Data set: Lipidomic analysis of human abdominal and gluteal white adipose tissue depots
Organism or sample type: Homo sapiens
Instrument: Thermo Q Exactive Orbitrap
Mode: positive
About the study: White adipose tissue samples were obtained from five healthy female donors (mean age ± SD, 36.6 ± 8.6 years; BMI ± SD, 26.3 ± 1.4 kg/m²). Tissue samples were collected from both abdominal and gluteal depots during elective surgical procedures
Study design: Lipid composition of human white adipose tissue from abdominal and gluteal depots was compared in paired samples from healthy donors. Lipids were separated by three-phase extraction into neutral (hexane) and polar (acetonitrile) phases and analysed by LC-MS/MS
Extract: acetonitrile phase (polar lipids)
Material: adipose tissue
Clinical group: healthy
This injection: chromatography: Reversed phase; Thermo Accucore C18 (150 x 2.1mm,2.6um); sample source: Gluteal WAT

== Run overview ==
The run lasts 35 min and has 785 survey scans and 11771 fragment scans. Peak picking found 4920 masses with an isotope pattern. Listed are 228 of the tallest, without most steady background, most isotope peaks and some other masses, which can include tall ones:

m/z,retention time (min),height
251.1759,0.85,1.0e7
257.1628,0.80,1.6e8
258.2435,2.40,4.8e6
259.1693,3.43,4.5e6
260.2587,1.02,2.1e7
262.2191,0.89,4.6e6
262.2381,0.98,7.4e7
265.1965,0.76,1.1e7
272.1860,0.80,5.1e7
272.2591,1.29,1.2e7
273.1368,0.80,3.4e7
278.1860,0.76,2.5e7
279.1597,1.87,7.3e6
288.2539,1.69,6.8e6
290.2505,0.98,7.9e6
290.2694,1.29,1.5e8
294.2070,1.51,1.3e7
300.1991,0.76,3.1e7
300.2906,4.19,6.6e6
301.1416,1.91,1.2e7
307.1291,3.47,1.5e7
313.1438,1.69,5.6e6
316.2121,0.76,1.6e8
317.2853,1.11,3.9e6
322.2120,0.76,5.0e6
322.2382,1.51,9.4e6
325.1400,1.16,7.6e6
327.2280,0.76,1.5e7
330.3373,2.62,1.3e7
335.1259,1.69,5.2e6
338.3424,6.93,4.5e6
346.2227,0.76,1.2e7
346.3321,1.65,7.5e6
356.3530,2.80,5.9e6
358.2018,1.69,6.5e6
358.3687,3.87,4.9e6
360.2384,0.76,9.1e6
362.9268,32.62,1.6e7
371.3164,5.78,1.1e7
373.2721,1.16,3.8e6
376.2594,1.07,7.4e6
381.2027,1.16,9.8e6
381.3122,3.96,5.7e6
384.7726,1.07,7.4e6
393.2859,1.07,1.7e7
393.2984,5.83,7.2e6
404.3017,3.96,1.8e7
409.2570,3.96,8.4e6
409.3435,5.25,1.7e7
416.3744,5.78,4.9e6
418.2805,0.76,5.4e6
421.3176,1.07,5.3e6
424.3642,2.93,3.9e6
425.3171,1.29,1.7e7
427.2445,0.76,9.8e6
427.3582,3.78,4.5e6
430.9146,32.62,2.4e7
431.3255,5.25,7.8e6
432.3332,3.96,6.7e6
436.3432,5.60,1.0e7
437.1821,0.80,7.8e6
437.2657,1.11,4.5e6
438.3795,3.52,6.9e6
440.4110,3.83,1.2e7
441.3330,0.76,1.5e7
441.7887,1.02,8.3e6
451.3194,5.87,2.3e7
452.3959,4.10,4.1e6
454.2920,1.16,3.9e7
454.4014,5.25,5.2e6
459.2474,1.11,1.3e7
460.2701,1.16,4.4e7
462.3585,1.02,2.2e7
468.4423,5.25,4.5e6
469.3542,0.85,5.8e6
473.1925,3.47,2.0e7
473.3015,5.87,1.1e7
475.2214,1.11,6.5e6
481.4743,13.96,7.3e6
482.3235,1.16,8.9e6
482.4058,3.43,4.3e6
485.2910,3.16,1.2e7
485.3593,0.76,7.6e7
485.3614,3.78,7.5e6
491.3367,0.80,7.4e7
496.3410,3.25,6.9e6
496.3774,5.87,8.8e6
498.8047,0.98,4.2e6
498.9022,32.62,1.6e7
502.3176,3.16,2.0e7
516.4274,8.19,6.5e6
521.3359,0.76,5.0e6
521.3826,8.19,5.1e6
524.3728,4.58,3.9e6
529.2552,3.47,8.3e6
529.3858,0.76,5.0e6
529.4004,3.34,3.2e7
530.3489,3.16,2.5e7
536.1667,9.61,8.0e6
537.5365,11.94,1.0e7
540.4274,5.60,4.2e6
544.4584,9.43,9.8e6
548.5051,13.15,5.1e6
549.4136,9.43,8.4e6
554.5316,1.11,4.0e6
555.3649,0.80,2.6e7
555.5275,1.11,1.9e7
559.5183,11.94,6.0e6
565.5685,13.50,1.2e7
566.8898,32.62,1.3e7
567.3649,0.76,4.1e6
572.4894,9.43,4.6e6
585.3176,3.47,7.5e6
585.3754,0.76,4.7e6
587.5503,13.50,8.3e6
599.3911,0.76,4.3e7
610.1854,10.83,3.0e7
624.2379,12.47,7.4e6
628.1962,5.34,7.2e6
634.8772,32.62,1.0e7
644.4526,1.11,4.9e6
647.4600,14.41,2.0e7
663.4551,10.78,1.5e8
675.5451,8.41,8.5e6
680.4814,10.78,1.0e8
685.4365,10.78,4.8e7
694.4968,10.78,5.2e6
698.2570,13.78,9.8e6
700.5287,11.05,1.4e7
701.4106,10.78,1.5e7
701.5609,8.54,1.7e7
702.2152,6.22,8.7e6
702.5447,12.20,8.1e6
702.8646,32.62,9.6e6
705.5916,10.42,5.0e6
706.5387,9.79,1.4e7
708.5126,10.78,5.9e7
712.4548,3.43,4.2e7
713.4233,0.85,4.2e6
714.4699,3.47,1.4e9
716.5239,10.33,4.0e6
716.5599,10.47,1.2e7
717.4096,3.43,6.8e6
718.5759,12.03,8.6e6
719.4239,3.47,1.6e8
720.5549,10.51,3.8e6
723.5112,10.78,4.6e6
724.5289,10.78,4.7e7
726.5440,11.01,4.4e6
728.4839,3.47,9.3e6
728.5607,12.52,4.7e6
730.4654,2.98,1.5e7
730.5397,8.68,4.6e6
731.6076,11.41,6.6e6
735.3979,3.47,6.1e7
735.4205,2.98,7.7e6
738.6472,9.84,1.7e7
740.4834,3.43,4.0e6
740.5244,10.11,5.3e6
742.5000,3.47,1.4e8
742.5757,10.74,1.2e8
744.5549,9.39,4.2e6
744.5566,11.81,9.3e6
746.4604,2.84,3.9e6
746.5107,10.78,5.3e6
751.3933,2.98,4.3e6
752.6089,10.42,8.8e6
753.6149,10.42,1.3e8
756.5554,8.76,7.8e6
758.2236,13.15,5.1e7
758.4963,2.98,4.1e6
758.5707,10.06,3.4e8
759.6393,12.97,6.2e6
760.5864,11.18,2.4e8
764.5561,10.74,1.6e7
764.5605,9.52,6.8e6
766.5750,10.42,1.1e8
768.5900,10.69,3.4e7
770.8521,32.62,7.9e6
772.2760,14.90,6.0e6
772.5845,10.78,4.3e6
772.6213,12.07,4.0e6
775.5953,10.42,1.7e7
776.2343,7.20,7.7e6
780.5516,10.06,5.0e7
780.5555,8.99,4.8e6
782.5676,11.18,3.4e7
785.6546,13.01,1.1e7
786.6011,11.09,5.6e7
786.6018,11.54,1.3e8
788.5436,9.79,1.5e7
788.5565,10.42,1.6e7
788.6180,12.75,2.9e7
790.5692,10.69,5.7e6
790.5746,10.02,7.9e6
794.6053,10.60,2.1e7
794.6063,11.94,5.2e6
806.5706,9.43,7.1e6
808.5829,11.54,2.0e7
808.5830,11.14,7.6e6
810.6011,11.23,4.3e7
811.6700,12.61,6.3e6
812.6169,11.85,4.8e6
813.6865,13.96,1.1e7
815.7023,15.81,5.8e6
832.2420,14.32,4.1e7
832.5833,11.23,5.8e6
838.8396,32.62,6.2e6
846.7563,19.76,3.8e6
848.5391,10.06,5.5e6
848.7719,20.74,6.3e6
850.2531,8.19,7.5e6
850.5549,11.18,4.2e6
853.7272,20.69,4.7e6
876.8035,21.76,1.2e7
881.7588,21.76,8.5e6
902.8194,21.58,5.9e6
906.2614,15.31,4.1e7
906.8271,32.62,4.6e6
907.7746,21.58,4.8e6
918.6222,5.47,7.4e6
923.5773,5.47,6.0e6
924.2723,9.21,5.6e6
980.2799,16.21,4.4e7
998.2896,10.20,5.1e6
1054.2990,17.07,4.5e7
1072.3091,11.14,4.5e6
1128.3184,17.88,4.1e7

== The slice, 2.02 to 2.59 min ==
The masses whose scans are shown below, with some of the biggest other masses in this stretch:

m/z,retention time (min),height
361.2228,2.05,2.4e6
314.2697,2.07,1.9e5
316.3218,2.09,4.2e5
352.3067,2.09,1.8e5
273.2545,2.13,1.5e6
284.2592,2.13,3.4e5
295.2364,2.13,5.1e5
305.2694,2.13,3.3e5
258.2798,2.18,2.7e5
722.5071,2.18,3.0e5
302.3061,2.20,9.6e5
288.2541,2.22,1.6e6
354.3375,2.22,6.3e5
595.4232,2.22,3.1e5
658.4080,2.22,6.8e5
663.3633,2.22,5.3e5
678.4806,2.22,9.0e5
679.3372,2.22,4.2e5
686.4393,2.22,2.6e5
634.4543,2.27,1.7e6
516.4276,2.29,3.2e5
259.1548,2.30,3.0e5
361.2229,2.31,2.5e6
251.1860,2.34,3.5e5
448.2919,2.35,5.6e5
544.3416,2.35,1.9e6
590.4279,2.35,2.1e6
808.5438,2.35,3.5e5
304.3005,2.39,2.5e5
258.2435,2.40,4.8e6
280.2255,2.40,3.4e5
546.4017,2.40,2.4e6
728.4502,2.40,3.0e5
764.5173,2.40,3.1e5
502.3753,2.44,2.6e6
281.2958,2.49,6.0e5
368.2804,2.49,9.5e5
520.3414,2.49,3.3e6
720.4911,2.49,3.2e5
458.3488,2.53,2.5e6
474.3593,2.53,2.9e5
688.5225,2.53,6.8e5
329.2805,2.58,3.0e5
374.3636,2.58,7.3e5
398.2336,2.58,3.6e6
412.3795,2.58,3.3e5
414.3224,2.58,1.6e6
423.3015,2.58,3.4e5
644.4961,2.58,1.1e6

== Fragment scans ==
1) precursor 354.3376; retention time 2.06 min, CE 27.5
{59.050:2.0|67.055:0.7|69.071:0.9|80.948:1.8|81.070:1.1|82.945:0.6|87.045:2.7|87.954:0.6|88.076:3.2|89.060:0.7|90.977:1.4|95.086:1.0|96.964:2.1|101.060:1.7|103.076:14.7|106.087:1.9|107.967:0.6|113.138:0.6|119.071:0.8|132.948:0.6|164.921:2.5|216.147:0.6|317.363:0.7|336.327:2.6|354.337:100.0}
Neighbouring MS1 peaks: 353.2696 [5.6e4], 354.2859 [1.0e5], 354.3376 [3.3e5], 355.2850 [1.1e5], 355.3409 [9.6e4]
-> Composition C22H44NO2+; not identified further.
Fragment ions:
  m/z 354.337 C22H44NO2+ (precursor)
  m/z 336.327 C22H42NO+ (H2O lost)
  m/z 106.087 C4H12NO2+
  m/z 103.076 C5H11O2+
  m/z 101.060 C5H9O2+
  m/z 95.086 C7H11+
  m/z 88.076 C4H10NO+
  m/z 87.045 C4H7O2+
  m/z 81.070 C6H9+
  m/z 69.071 C5H9+
  m/z 67.055 C5H7+
  m/z 59.050 C3H7O+

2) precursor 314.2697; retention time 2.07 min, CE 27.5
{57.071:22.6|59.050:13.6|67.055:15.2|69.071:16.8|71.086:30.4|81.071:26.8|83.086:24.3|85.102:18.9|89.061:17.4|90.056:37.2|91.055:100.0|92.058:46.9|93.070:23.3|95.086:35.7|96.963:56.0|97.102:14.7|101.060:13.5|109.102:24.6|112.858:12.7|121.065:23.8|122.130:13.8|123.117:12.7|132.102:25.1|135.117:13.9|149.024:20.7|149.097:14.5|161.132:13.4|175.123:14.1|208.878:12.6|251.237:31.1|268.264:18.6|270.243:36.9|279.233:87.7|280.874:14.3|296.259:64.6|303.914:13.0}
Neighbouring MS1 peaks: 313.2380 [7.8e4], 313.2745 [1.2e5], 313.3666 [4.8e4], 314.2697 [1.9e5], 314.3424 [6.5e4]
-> C18H36NO3+; most likely C18H35NO3 as [M+H]+. No structure assigned.
Fragment ions:
  m/z 296.259 C18H34NO2+ (H2O lost)
  m/z 279.233 C18H31O2+ (H2O + NH3 lost)
  m/z 270.243 C16H32NO2+ (C2H4O lost)
  m/z 268.264 C17H34NO+ (CH2O2 lost)
  m/z 251.237 C17H31O+ (CH5NO2 lost)
  m/z 161.132 C12H17+
  m/z 149.097 C10H13O+
  m/z 135.117 C10H15+
  m/z 132.102 C6H14NO2+
  m/z 123.117 C9H15+
  m/z 121.065 C8H9O+
  m/z 109.102 C8H13+
  m/z 101.060 C5H9O2+
  m/z 97.102 C7H13+
  m/z 95.086 C7H11+
  m/z 93.070 C7H9+
  m/z 91.055 C7H7+
  m/z 90.056 C3H8NO2+
  m/z 85.102 C6H13+
  m/z 83.086 C6H11+
  m/z 81.071 C6H9+
  m/z 71.086 C5H11+
  m/z 69.071 C5H9+
  m/z 67.055 C5H7+
  m/z 59.050 C3H7O+
  m/z 57.071 C4H9+

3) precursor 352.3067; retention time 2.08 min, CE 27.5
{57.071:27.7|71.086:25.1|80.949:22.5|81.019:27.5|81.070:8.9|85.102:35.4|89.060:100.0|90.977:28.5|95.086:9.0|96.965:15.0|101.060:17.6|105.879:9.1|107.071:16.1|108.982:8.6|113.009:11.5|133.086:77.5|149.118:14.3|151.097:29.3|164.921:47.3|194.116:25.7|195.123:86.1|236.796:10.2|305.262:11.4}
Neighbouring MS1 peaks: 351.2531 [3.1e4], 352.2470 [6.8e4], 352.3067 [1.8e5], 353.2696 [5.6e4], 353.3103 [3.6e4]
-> C18H42NO5+; most likely C18H38O5 as [M+NH4]+. No structure assigned.
Fragment ions:
  m/z 195.123 C8H19O5+
  m/z 151.097 C6H15O4+
  m/z 149.118 C7H17O3+
  m/z 107.071 C4H11O3+
  m/z 101.060 C5H9O2+
  m/z 95.086 C7H11+
  m/z 85.102 C6H13+
  m/z 81.070 C6H9+
  m/z 71.086 C5H11+
  m/z 57.071 C4H9+
Structure candidates for C18H38O5 [M+NH4]+, most likely first:
  2-[2-[2-(2-decoxyethoxy)ethoxy]ethoxy]ethanol, CCCCCCCCCCOCCOCCOCCOCCO (0.45)
  2-[2-[2-(2-decan-2-yloxyethoxy)ethoxy]ethoxy]ethanol, CCCCCCCCC(C)OCCOCCOCCOCCO (0.14)
  none of these (0.41)

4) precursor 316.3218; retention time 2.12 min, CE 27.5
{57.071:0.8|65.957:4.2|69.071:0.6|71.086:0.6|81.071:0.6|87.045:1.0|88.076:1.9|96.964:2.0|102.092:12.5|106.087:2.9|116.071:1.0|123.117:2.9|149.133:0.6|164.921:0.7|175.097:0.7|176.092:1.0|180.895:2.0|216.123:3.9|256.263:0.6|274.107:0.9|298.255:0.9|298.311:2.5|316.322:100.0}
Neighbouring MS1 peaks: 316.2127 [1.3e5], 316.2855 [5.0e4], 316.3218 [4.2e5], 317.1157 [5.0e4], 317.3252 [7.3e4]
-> Composition C19H42NO2+; not identified further.
Fragment ions:
  m/z 316.322 C19H42NO2+ (precursor)
  m/z 298.311 C19H40NO+ (H2O lost)
  m/z 149.133 C11H17+
  m/z 123.117 C9H15+
  m/z 87.045 C4H7O2+
  m/z 81.071 C6H9+
  m/z 71.086 C5H11+
  m/z 69.071 C5H9+
  m/z 57.071 C4H9+

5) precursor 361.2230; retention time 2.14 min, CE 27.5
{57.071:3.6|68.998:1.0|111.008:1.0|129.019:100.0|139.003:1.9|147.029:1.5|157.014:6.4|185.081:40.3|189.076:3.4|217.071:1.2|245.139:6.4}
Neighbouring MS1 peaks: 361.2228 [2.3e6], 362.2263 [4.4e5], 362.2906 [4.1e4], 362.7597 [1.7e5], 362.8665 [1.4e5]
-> [M+H]+, C18H32O7, CCCCOC(=O)CC(O)(CC(=O)OCCCC)C(=O)OCCCC, Tributyl citrate [level 2].
Fragment ions:
  m/z 185.081 C9H13O4+
  m/z 157.014 C6H5O5+
  m/z 129.019 C5H5O4+
  m/z 111.008 C5H3O3+
  m/z 68.998 C3HO2+
  m/z 57.071 C4H9+

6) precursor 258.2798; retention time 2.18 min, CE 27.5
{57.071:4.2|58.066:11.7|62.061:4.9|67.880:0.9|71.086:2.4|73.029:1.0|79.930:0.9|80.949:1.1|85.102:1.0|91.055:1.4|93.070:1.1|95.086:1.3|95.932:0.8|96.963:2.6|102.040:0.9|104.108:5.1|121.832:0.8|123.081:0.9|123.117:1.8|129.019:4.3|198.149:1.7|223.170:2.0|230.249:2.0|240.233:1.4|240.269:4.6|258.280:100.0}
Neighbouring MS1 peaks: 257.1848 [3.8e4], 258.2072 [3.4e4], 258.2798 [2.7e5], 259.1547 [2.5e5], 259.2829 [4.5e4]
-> Composition C16H36NO+; not identified further.
Fragment ions:
  m/z 258.280 C16H36NO+ (precursor)
  m/z 240.269 C16H34N+ (H2O lost)
  m/z 230.249 C14H32NO+ (C2H4 lost)
  m/z 123.117 C9H15+
  m/z 104.108 C5H14NO+
  m/z 95.086 C7H11+
  m/z 85.102 C6H13+
  m/z 71.086 C5H11+
  m/z 62.061 C2H8NO+
  m/z 58.066 C3H8N+
  m/z 57.071 C4H9+

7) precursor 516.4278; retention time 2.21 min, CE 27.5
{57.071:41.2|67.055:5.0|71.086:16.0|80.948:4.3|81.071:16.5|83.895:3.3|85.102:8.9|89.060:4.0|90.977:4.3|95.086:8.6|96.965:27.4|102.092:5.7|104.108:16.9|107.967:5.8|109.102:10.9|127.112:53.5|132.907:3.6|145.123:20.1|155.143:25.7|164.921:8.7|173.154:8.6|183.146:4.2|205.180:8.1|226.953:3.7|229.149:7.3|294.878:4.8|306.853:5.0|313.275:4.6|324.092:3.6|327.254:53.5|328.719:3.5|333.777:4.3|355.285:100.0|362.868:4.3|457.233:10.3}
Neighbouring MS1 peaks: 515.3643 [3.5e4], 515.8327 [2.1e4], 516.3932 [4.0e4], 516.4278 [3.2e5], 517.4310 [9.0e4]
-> C29H58NO6+; most likely C29H54O6 as [M+NH4]+. No structure assigned. Class: Glycerolipids.
Fragment ions:
  m/z 355.285 C21H39O4+
  m/z 327.254 C19H35O4+
  m/z 313.275 C19H37O3+
  m/z 205.180 C11H25O3+
  m/z 173.154 C10H21O2+
  m/z 155.143 C10H19O+
  m/z 145.123 C8H17O2+
  m/z 127.112 C8H15O+
  m/z 109.102 C8H13+
  m/z 95.086 C7H11+
  m/z 85.102 C6H13+
  m/z 81.071 C6H9+
  m/z 71.086 C5H11+
  m/z 67.055 C5H7+
  m/z 57.071 C4H9+

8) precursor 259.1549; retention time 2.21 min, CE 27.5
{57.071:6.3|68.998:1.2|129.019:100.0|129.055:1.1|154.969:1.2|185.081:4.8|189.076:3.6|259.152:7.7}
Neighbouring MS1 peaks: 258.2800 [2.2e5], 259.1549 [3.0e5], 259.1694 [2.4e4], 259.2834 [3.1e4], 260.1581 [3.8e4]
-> C13H23O5+; most likely C13H22O5 as [M+H]+. No structure assigned.
Fragment ions:
  m/z 259.152 C13H23O5+ (precursor)
  m/z 185.081 C9H13O4+ (C4H10O lost)
  m/z 129.019 C5H5O4+
  m/z 57.071 C4H9+
Structure candidates for C13H22O5 [M+H]+, most likely first:
  bis(2-methylpropyl) 3-oxopentanedioate, CC(C)COC(=O)CC(=O)CC(=O)OCC(C)C (0.09)
  dibutyl 3-oxopentanedioate, CCCCOC(=O)CC(=O)CC(=O)OCCCC (0.08)
  dibutyl 2-acetylpropanedioate, CCCCOC(=O)C(C(C)=O)C(=O)OCCCC (0.06)
  bis(2-methylpropyl) 2-acetylpropanedioate, CC(=O)C(C(=O)OCC(C)C)C(=O)OCC(C)C (0.05)
  none of these (0.72)

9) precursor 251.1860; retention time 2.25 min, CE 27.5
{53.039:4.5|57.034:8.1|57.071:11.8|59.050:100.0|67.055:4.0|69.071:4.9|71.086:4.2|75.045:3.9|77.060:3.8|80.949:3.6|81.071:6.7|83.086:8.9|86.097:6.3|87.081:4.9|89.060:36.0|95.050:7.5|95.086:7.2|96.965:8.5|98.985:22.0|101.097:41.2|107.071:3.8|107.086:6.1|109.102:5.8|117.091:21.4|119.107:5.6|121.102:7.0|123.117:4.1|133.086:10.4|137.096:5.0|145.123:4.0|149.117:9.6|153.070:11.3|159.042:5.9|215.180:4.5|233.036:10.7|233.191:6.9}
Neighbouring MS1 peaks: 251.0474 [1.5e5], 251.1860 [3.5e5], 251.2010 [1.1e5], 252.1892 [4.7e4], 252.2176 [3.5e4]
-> C12H27O5+; most likely C12H26O5 as [M+H]+. No structure assigned.
Fragment ions:
  m/z 149.117 C7H17O3+
  m/z 145.123 C8H17O2+
  m/z 137.096 C9H13O+
  m/z 133.086 C6H13O3+
  m/z 123.117 C9H15+
  m/z 121.102 C9H13+
  m/z 119.107 C6H15O2+
  m/z 117.091 C6H13O2+
  m/z 109.102 C8H13+
  m/z 107.086 C8H11+
  m/z 101.097 C6H13O+
  m/z 95.086 C7H11+
  m/z 95.050 C6H7O+
  m/z 89.060 C4H9O2+
  m/z 87.081 C5H11O+
  m/z 83.086 C6H11+
  m/z 81.071 C6H9+
  m/z 71.086 C5H11+
  m/z 69.071 C5H9+
  m/z 67.055 C5H7+
  m/z 59.050 C3H7O+
  m/z 57.071 C4H9+
  m/z 57.034 C3H5O+
  m/z 53.039 C4H5+

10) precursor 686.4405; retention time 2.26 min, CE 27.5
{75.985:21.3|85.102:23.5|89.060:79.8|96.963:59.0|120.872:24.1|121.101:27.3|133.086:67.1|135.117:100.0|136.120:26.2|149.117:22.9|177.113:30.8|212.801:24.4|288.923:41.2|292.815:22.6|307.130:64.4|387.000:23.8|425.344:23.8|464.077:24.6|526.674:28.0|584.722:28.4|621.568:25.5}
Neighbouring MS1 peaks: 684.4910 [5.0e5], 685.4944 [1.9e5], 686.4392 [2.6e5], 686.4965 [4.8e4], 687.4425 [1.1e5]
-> Fragments with one fitting formula: 135.117 C10H15+, 133.086 C6H13O3+, 121.101 C9H13+, 89.060 C4H9O2+.

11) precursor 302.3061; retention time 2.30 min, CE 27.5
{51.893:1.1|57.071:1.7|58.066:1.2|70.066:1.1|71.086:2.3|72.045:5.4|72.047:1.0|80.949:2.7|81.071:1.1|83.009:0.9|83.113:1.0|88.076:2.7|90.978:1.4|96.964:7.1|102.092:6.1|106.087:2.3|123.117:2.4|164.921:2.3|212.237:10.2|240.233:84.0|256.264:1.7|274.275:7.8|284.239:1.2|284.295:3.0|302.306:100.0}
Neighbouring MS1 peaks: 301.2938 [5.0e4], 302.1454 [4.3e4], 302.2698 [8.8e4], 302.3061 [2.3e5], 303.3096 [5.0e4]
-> Composition C18H40NO2+; not identified further.
Fragment ions:
  m/z 302.306 C18H40NO2+ (precursor)
  m/z 274.275 C16H36NO2+ (C2H4 lost)
  m/z 240.233 C15H30NO+
  m/z 212.237 C14H30N+ (C4H10O2 lost)
  m/z 102.092 C5H12NO+
  m/z 72.045 C3H6NO+

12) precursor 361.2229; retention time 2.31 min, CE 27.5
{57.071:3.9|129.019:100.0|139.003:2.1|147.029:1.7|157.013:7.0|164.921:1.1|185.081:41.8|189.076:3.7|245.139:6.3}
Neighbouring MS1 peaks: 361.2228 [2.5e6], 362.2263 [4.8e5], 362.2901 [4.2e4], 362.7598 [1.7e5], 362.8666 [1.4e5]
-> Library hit: Tributyl citrate; C18H32O7; [M+H]+; CCCCOC(=O)CC(O)(CC(=O)OCCCC)C(=O)OCCCC.
Fragment ions:
  m/z 185.081 C9H13O4+
  m/z 157.013 C6H5O5+
  m/z 129.019 C5H5O4+
  m/z 57.071 C4H9+

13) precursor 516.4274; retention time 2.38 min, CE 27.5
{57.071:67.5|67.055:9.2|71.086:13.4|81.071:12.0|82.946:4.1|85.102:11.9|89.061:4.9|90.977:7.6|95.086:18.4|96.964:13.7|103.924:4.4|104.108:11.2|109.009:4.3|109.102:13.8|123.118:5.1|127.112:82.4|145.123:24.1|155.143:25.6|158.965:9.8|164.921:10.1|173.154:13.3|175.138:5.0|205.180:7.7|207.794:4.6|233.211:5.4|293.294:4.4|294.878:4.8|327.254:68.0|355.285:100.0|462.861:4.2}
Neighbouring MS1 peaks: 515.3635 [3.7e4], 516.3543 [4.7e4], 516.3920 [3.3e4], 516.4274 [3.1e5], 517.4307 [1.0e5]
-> Composition C29H58NO6+; not identified further.
Fragment ions:
  m/z 355.285 C21H39O4+
  m/z 327.254 C19H35O4+
  m/z 205.180 C11H25O3+
  m/z 173.154 C10H21O2+
  m/z 155.143 C10H19O+
  m/z 145.123 C8H17O2+
  m/z 127.112 C8H15O+
  m/z 123.118 C9H15+
  m/z 109.102 C8H13+
  m/z 95.086 C7H11+
  m/z 85.102 C6H13+
  m/z 81.071 C6H9+
  m/z 71.086 C5H11+
  m/z 67.055 C5H7+
  m/z 57.071 C4H9+

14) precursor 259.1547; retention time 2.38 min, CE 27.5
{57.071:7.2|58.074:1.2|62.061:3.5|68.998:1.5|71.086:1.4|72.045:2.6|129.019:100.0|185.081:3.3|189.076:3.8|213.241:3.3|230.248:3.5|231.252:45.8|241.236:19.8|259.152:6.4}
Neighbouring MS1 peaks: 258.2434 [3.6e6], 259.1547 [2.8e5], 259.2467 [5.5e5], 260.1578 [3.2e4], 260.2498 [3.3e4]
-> C13H23O5+; most likely C13H22O5 as [M+H]+. No structure assigned.
Fragment ions:
  m/z 259.152 C13H23O5+ (precursor)
  m/z 129.019 C5H5O4+
  m/z 57.071 C4H9+
Structure candidates for C13H22O5 [M+H]+, most likely first:
  bis(2-methylpropyl) 3-oxopentanedioate, CC(C)COC(=O)CC(=O)CC(=O)OCC(C)C (0.06)
  dibutyl 2-acetylpropanedioate, CCCCOC(=O)C(C(C)=O)C(=O)OCCCC (0.05)
  dibutyl 3-oxopentanedioate, CCCCOC(=O)CC(=O)CC(=O)OCCCC (0.03)
  none of these (0.86)

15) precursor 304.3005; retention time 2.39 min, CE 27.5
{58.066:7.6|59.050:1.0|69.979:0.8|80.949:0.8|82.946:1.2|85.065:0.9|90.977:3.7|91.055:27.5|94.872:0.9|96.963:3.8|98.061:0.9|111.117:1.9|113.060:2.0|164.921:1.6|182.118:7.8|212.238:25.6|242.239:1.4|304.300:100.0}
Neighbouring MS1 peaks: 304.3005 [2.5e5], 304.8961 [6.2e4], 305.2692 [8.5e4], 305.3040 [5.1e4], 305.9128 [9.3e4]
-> Benzododecinium, CCCCCCCCCCCC[N+](C)(C)Cc1ccccc1 or a close isomer (C21H38N, [M]+). Class: Benzene and substituted derivatives.
Fragment ions:
  m/z 304.300 C21H38N+ (precursor)
  m/z 212.238 C14H30N+ (C7H8 lost)
  m/z 111.117 C8H15+
  m/z 91.055 C7H7+
  m/z 58.066 C3H8N+

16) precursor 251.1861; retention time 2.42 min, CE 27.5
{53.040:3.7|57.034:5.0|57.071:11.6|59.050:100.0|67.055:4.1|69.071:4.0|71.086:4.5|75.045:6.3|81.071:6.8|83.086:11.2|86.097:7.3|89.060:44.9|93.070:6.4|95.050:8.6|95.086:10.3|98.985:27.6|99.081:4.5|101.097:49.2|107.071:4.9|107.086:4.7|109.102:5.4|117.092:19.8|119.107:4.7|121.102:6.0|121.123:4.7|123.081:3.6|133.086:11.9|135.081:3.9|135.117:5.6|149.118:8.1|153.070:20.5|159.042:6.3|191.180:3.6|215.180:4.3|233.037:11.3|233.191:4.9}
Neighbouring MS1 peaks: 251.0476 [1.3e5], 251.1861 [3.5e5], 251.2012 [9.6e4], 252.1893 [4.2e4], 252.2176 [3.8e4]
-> C12H27O5+; most likely C12H26O5 as [M+H]+. No structure assigned.
Fragment ions:
  m/z 149.118 C7H17O3+
  m/z 135.117 C10H15+
  m/z 133.086 C6H13O3+
  m/z 121.102 C9H13+
  m/z 119.107 C6H15O2+
  m/z 117.092 C6H13O2+
  m/z 109.102 C8H13+
  m/z 107.086 C8H11+
  m/z 107.071 C4H11O3+
  m/z 101.097 C6H13O+
  m/z 99.081 C6H11O+
  m/z 95.086 C7H11+
  m/z 95.050 C6H7O+
  m/z 93.070 C7H9+
  m/z 89.060 C4H9O2+
  m/z 83.086 C6H11+
  m/z 81.071 C6H9+
  m/z 75.045 C3H7O2+
  m/z 71.086 C5H11+
  m/z 67.055 C5H7+
  m/z 59.050 C3H7O+
  m/z 57.071 C4H9+
  m/z 57.034 C3H5O+

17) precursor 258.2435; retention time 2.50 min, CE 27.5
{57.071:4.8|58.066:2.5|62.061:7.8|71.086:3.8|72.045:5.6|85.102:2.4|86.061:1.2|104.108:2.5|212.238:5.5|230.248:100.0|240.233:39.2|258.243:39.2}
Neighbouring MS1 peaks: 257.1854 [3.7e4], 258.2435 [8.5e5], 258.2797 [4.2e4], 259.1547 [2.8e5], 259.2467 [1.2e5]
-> C15H32NO2+; most likely C15H31NO2 as [M+H]+. No structure assigned.
Fragment ions:
  m/z 258.243 C15H32NO2+ (precursor)
  m/z 240.233 C15H30NO+ (H2O lost)
  m/z 230.248 C14H32NO+ (CO lost)
  m/z 212.238 C14H30N+ (CH2O2 lost)
  m/z 72.045 C3H6NO+
  m/z 62.061 C2H8NO+
  m/z 57.071 C4H9+
Structure candidates for C15H31NO2 [M+H]+, most likely first:
  CCCCCCCCCCCCN(C=O)CCO (in silico) (0.20)
  none of these (0.80)

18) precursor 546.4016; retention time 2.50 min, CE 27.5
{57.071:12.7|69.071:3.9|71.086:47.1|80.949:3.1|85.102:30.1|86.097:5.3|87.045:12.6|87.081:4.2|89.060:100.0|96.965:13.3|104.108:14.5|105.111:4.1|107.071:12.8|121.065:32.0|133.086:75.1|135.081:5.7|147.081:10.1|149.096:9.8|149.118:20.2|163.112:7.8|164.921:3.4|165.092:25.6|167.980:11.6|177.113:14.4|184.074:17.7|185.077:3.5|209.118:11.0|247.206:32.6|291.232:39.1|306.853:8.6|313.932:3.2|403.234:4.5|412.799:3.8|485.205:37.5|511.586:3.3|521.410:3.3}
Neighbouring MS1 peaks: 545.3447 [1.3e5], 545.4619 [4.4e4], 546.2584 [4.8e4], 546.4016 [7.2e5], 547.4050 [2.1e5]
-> C29H56NO8+; most likely C29H52O8 as [M+NH4]+. No structure assigned.
Fragment ions:
  m/z 403.234 C20H35O8+
  m/z 291.232 C19H31O2+
  m/z 247.206 C17H27O+
  m/z 209.118 C12H17O3+
  m/z 165.092 C10H13O2+
  m/z 163.112 C11H15O+
  m/z 149.118 C7H17O3+
  m/z 149.096 C10H13O+
  m/z 147.081 C10H11O+
  m/z 135.081 C9H11O+
  m/z 121.065 C8H9O+
  m/z 107.071 C4H11O3+
  m/z 87.081 C5H11O+
  m/z 87.045 C4H7O2+
  m/z 85.102 C6H13+
  m/z 71.086 C5H11+
  m/z 57.071 C4H9+
Structure candidates for C29H52O8 [M+NH4]+, most likely first:
  CCCCCCCCCc1ccc(OCCOCCOCCOCCOCCOCCOCCO)cc1 (0.49)
  CCCCCCC(C)(C)c1ccc(OCCOCCOCCOCCOCCOCCOCCO)cc1 (0.06)
  CCC(C)CCC(CC)c1ccc(OCCOCCOCCOCCOCCOCCOCCO)cc1 (0.05)
  CC(C)CCCCCCc1ccc(OCCOCCOCCOCCOCCOCCOCCO)cc1 (0.03)
  none of these (0.37)

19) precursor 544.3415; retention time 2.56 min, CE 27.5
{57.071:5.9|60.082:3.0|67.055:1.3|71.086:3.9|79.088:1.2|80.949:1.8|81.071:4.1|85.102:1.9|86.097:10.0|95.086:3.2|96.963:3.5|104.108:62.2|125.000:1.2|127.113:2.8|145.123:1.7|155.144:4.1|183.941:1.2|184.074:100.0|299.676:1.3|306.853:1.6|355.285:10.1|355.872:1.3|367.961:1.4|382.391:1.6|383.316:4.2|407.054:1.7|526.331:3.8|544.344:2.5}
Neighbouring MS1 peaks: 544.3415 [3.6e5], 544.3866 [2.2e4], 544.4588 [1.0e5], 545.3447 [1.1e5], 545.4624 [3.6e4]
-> LPC 20:4, C28H50NO7P, [M+H]+; lysophosphatidylcholine by its class-specific fragments. The chain is known only by its carbons and double bonds.
Fragment ions:
  m/z 544.344 C28H51NO7P+ (precursor)
  m/z 383.316 C23H43O4+
  m/z 355.285 C21H39O4+
  m/z 184.074 C5H15NO4P+
  m/z 155.144 C10H19O+
  m/z 104.108 C5H14NO+
  m/z 86.097 C5H12N+
  m/z 81.071 C6H9+
  m/z 57.071 C4H9+

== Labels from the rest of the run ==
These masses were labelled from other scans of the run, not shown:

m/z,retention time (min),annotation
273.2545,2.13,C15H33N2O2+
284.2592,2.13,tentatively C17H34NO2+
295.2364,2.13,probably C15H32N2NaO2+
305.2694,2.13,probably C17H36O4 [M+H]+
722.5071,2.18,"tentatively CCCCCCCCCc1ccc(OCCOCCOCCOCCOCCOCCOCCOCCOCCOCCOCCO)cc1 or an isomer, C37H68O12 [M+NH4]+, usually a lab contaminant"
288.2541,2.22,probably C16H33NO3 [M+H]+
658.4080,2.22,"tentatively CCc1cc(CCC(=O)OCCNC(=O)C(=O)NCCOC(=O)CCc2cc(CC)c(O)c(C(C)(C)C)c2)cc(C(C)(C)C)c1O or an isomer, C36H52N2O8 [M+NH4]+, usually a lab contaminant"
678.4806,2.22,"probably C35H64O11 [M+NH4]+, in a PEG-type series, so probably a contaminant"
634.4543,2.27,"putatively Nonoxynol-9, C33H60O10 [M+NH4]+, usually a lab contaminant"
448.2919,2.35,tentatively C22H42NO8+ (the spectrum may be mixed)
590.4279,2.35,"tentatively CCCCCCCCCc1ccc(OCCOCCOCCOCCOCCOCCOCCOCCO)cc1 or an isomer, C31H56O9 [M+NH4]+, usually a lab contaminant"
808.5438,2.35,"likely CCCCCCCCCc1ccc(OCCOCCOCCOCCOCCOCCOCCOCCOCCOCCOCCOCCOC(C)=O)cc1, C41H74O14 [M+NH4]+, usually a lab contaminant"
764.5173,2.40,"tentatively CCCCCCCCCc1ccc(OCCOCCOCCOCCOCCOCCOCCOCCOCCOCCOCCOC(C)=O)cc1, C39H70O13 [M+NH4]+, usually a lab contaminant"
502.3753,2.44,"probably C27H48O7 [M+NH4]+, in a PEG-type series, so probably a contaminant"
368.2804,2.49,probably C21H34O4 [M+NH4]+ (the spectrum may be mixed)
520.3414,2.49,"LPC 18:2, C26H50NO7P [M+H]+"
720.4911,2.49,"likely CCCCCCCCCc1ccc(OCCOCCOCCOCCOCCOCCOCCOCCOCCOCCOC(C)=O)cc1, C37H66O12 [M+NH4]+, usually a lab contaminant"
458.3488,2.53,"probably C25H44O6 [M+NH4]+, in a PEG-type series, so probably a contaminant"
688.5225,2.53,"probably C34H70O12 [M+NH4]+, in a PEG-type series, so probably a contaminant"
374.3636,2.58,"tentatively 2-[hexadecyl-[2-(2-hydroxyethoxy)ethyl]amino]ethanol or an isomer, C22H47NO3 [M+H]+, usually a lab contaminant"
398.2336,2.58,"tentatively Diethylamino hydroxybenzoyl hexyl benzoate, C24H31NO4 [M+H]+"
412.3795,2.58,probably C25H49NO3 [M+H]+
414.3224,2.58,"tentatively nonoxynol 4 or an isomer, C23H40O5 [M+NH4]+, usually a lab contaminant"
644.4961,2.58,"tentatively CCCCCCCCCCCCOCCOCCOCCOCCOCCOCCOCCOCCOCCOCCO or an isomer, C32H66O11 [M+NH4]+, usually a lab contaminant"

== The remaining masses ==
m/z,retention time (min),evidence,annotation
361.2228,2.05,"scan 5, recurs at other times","putatively Tributyl citrate, C18H32O7 [M+H]+, usually a lab contaminant (perhaps background, or a peak's tail)"
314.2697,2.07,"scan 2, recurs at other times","probably C18H35NO3 [M+H]+ (perhaps background, or a peak's tail)"
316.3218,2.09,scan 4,C19H42NO2+
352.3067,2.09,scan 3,probably C18H38O5 [M+NH4]+
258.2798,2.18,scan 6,C16H36NO+
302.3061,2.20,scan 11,C18H40NO2+
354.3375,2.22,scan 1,C22H44NO2+
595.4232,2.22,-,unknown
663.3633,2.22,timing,"probably [M+Na]+ of the molecule that gives 658.4080 (C36H52N2O8), usually a lab contaminant"
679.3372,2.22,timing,"probably [M+K]+ of the molecule that gives 658.4080 (C36H52N2O8), usually a lab contaminant"
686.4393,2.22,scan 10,unknown
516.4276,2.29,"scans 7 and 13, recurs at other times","probably C29H54O6 [M+NH4]+ (perhaps background, or a peak's tail)"
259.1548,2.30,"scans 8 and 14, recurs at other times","probably C13H22O5 [M+H]+ (perhaps background, or a peak's tail)"
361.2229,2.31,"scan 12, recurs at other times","putatively Tributyl citrate, C18H32O7 [M+H]+, usually a lab contaminant (perhaps background, or a peak's tail)"
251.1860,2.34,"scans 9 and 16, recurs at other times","probably C12H26O5 [M+H]+ (perhaps background, or a peak's tail)"
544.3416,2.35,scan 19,"LPC 20:4, C28H50NO7P [M+H]+"
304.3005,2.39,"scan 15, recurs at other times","Benzododecinium or an isomer, C21H38N [M]+, usually a lab contaminant (perhaps background, or a peak's tail)"
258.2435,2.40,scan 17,probably C15H31NO2 [M+H]+
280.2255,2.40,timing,probably [M+Na]+ of the molecule that gives 258.2435 (C15H31NO2)
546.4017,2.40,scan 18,"probably C29H52O8 [M+NH4]+, in a PEG-type series, so probably a contaminant"
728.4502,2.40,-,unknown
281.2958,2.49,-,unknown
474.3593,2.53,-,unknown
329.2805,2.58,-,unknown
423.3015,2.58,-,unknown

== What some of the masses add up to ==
- At 2.22 min, 3 masses probably come from one molecule, tentatively CCc1cc(CCC(=O)OCCNC(=O)C(=O)NCCOC(=O)CCc2cc(CC)c(O)c(C(C)(C)C)c2)cc(C(C)(C)C)c1O or an isomer (C36H52N2O8), usually a lab contaminant: 658.4080 [M+NH4]+, 663.3633 [M+Na]+ and 679.3372 [M+K]+.
- At 2.40 min, 2 masses probably come from one molecule, C15H31NO2: 258.2435 [M+H]+ and 280.2255 [M+Na]+.